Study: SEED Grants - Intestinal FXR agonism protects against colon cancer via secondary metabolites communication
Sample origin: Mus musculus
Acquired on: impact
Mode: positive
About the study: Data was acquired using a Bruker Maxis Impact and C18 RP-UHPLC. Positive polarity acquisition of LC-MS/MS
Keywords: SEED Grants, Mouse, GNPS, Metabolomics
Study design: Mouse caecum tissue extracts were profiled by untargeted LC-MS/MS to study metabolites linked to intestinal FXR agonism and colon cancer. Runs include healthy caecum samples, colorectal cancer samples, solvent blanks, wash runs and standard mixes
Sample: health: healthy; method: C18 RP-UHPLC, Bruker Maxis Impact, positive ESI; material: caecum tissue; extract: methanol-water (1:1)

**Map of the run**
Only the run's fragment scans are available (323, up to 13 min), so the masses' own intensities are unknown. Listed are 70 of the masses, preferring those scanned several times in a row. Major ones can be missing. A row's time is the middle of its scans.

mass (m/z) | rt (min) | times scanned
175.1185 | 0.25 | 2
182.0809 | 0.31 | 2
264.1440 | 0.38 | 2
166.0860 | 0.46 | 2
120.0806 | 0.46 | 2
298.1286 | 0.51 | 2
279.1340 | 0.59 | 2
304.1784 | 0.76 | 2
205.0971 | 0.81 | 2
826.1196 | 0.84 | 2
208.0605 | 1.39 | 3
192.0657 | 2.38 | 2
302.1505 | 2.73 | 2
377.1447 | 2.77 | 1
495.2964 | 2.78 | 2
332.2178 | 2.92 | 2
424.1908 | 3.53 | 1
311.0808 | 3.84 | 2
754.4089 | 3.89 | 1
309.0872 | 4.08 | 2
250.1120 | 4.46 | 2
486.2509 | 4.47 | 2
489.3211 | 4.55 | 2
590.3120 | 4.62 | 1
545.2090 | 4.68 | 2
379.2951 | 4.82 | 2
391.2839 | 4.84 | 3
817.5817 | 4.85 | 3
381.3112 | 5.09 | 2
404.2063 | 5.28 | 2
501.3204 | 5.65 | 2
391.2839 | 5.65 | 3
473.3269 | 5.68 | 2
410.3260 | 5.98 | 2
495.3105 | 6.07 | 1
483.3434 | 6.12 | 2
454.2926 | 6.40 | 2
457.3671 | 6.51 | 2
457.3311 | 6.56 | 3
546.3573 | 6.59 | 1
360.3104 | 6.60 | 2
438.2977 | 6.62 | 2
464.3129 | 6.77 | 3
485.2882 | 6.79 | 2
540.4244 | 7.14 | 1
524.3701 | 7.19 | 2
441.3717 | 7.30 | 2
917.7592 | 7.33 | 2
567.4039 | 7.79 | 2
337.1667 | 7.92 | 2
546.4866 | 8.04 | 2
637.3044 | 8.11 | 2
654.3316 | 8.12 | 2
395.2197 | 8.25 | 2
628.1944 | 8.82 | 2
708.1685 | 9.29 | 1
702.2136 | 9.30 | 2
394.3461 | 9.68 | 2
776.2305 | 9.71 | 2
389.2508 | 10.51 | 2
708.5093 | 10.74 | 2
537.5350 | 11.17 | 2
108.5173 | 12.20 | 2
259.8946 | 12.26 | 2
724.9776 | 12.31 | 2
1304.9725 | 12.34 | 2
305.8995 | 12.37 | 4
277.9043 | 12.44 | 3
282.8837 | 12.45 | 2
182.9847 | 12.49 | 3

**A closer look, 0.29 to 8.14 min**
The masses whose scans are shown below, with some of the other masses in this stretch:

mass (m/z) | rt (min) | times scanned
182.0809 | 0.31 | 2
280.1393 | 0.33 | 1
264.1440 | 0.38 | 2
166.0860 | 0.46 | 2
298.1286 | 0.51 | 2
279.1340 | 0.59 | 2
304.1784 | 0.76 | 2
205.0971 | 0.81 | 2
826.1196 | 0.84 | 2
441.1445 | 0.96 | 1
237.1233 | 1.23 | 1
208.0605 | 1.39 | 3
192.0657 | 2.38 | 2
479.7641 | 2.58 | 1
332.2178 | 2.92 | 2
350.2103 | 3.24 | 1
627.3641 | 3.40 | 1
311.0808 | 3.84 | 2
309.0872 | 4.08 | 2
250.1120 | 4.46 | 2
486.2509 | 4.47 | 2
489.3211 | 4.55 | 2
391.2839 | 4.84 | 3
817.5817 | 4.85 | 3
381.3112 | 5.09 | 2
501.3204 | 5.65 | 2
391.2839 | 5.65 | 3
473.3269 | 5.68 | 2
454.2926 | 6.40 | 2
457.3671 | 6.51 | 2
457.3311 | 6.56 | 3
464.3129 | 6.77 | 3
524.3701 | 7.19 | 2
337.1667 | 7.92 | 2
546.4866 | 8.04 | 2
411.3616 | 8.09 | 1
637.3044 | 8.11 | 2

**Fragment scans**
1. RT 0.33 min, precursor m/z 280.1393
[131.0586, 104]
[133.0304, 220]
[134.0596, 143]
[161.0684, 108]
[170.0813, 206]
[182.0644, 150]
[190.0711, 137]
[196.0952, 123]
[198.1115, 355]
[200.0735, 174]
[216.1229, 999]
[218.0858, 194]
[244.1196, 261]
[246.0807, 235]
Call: Likely formula C11H21NO7 ([M+H]+, ion C11H22NO7+).
Peak assignments:
134.0596 = C8H8NO+
170.0813 = C8H12NO3+
190.0711 = C7H12NO5+ loss of C4H10O2
198.1115 = C10H16NO3+
216.1229 = C10H18NO4+ loss of CH2O2 + H2O

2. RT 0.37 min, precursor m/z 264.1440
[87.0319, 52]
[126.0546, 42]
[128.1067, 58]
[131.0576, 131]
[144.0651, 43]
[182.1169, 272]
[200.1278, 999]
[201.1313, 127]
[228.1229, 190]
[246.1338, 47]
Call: Likely formula C11H21NO6 ([M+H]+, ion C11H22NO6+). Class: Carboxylic acids and derivatives.
Peak assignments:
126.0546 = C6H8NO2+
128.1067 = C7H14NO+
144.0651 = C6H10NO3+
182.1169 = C10H16NO2+
200.1278 = C10H18NO3+ loss of CH2O2 + H2O
228.1229 = C11H18NO4+ loss of 2 H2O
246.1338 = C11H20NO5+ loss of H2O
Candidates for C11H21NO6 [M+H]+, with the chance of each:
CC(C)CC(NCC(=O)C(O)C(O)CO)C(=O)O (0.19)
CC(C)CC(NCC1(O)OCC(O)C1O)C(=O)O (in silico) (0.16)
none of these (0.65)

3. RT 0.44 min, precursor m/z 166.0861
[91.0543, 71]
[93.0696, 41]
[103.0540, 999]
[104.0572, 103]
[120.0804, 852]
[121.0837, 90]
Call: C9H11NO2, seen as [M+H]+. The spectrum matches Phenylalanine, NC(Cc1ccccc1)C(=O)O (MSI level 2). Compound class: Organic acids and derivatives / Carboxylic acids and derivatives.
Peak assignments:
91.0543 = C7H7+ benzyl/tropylium
93.0696 = C7H9+ loss of C2H3NO2
103.0540 = C8H7+ loss of CH5NO2
120.0804 = C8H10N+ phenylalanine immonium

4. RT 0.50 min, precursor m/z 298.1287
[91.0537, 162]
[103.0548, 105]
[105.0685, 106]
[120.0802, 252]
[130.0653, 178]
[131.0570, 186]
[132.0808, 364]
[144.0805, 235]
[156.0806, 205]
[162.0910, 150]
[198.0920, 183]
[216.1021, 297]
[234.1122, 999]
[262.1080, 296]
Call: Likely formula C14H19NO6 ([M+H]+, ion C14H20NO6+). Class: Carboxylic acids and derivatives.
Peak assignments:
91.0537 = C7H7+
103.0548 = C8H7+
120.0802 = C8H10N+
130.0653 = C9H8N+
132.0808 = C9H10N+
144.0805 = C10H10N+
156.0806 = C11H10N+
162.0910 = C10H12NO+
198.0920 = C13H12NO+
216.1021 = C13H14NO2+
234.1122 = C13H16NO3+ loss of CH2O2 + H2O
262.1080 = C14H16NO4+ loss of 2 H2O
Candidates for C14H19NO6 [M+H]+, with the chance of each:
O=C(O)C(Cc1ccccc1)NCC1(O)OCC(O)C1O (0.28)
O=CC(NC(Cc1ccccc1)C(=O)O)C(O)C(O)CO (in silico) (0.05)
O=C(O)C(Cc1ccccc1)N=CC(O)C(O)C(O)CO (in silico) (0.03)
none of these (0.64)

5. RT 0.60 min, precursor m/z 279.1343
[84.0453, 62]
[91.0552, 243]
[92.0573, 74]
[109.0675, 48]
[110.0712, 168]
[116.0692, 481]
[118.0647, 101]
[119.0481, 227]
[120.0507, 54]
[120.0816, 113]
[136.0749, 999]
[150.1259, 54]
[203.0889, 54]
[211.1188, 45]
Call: Likely formula C14H18N2O4 ([M+H]+, ion C14H19N2O4+).
Peak assignments:
118.0647 = C8H8N+
119.0481 = C8H7O+
120.0816 = C8H10N+
136.0749 = C8H10NO+

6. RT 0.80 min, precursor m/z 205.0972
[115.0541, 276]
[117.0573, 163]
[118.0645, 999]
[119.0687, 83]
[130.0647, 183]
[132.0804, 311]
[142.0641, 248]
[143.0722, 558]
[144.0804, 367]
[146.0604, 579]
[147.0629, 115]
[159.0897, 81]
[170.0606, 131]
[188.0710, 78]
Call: [M+H]+ of Tryptophan (C11H12N2O2); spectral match. NC(Cc1c[nH]c2ccccc12)C(=O)O. (Indoles and derivatives).
Peak assignments:
115.0541 = C9H7+ loss of C2H6N2O2
117.0573 = C8H7N+•
118.0645 = C8H8N+ loss of C3H5NO2
130.0647 = C9H8N+ indolylmethyl (quinolinium)
132.0804 = C9H10N+ loss of C2H3NO2
142.0641 = C10H8N+ loss of CH5NO2
143.0722 = C10H9N+•
144.0804 = C10H10N+ loss of CH3NO2
146.0604 = C9H8NO+ loss of C2H5NO
170.0606 = C11H8NO+ loss of H2O + NH3
188.0710 = C11H10NO2+ loss of NH3

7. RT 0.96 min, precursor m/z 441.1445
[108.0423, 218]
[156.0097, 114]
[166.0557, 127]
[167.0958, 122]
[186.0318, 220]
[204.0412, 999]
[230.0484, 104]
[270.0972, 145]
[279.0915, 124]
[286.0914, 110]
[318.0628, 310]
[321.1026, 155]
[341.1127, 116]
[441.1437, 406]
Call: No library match. No confident formula. Neutral losses: C6H10O5 to 279.0915.

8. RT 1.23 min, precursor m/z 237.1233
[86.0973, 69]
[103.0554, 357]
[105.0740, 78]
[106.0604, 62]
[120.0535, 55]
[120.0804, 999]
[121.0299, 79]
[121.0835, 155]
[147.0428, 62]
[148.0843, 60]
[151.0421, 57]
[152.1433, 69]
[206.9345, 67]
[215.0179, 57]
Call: Likely formula C12H16N2O3 ([M+H]+, ion C12H17N2O3+). Class: Carboxylic acids and derivatives. A better scan would help confirm this.
Peak assignments:
120.0804 = C8H10N+
147.0428 = C9H7O2+ loss of C3H10N2O

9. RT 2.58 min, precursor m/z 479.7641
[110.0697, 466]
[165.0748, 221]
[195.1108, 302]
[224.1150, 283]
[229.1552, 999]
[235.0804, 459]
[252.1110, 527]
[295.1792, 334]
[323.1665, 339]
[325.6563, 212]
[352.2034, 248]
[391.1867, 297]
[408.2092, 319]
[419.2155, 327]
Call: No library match. No confident formula.

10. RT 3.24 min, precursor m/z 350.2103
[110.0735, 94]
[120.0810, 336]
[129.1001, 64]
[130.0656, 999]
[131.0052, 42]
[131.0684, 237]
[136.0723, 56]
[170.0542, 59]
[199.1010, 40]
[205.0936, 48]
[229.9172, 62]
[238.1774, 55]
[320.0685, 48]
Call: Best ion formula, uncertain: C23H28NO2+.
Peak assignments:
120.0810 = C8H10N+
130.0656 = C9H8N+

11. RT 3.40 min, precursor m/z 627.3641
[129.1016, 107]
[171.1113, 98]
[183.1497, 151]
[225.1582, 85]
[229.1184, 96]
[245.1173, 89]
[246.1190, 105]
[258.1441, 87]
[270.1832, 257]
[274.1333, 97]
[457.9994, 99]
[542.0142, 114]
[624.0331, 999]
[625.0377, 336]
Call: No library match. No confident formula.

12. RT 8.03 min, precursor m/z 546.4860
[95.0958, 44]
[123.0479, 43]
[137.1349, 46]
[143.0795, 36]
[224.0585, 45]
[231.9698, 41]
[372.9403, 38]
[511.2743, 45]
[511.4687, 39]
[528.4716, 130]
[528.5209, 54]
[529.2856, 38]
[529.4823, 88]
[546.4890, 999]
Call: The ion is C35H64NO3+. A better scan would help confirm this.

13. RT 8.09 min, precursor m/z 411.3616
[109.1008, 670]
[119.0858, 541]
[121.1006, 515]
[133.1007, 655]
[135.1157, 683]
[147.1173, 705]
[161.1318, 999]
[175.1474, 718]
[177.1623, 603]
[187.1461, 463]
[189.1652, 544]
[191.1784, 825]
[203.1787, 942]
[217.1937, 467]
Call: Likely formula C29H46O ([M+H]+, ion C29H47O+). Class: Prenol lipids.
Peak assignments:
109.1008 = C8H13+
119.0858 = C9H11+
121.1006 = C9H13+
133.1007 = C10H13+
135.1157 = C10H15+
147.1173 = C11H15+
161.1318 = C12H17+
175.1474 = C13H19+
191.1784 = C14H23+
203.1787 = C15H23+
Candidates for C29H46O [M+H]+, with the chance of each:
CC1(C)CCC2CCC3(C)C(=CCC4C5(C)CCC(=O)C(C)(C)C5CCC43C)C2C1 (0.29)
CC1CCC2(C)CCC3(C)C(=CCC4C5(C)CCC(=O)C(C)C5CCC43C)C2C1C (0.03)
none of these (0.68)

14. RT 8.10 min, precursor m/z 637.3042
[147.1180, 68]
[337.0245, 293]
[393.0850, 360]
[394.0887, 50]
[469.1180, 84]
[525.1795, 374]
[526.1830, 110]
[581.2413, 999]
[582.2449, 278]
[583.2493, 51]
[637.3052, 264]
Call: Best ion formula, uncertain: C33H51O8P2+.
Peak assignments:
393.0850 = C15H23O8P2+
469.1180 = C21H27O8P2+
525.1795 = C25H35O8P2+
581.2413 = C29H43O8P2+ loss of C4H8
637.3052 = precursor
Candidates for C33H50O8P2 [M+H]+, with the chance of each:
CC(C)(C)c1ccc(OP2(=O)OCC3(CO2)COP(=O)(Oc2ccc(C(C)(C)C)cc2C(C)(C)C)OC3)c(C(C)(C)C)c1 (0.47)
none of these (0.53)

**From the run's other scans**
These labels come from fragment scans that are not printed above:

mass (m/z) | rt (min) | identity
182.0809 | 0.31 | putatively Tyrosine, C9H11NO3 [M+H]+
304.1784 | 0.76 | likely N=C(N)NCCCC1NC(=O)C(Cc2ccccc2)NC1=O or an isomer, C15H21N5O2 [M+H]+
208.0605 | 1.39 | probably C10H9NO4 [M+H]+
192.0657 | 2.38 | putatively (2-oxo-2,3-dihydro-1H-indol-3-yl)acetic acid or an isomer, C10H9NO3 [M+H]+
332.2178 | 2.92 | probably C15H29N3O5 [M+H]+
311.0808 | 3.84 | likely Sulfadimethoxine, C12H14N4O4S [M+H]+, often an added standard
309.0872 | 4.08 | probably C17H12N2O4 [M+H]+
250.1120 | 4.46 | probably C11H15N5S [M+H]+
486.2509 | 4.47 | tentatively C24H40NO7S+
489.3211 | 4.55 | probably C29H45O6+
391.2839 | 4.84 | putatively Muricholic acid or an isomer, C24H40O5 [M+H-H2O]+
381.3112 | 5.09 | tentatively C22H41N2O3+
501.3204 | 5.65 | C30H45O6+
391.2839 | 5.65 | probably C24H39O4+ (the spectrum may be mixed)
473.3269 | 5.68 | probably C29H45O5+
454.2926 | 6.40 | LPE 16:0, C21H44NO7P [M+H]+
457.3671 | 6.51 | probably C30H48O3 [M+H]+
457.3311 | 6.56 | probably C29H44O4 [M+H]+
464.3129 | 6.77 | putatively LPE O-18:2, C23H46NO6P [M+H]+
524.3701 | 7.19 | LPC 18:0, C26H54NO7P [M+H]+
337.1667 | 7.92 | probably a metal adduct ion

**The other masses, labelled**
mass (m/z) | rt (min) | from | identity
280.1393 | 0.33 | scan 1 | probably C11H21NO7 [M+H]+
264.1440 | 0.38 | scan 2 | probably C11H21NO6 [M+H]+
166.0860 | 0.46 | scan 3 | putatively Phenylalanine, C9H11NO2 [M+H]+
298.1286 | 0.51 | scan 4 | probably C14H19NO6 [M+H]+
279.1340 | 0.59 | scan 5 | probably C14H18N2O4 [M+H]+
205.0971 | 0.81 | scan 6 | putatively Tryptophan, C11H12N2O2 [M+H]+
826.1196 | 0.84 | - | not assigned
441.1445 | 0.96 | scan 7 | not assigned
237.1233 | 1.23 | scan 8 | probably C12H16N2O3 [M+H]+
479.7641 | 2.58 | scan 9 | not assigned
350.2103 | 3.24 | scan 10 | tentatively C23H28NO2+
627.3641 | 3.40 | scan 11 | not assigned
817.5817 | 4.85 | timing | probably [2M+H]+ of the molecule that gives 391.2839 (putatively Muricholic acid or an isomer)
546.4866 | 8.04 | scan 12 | probably C35H64NO3+
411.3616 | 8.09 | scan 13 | probably C29H46O [M+H]+
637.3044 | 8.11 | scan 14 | tentatively C33H51O8P2+

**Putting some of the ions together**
- At 4.84 min, 2 masses probably come from one molecule, putatively Muricholic acid or an isomer (C24H40O5): 391.2839 [M+H-H2O]+ and 817.5817 [2M+H]+.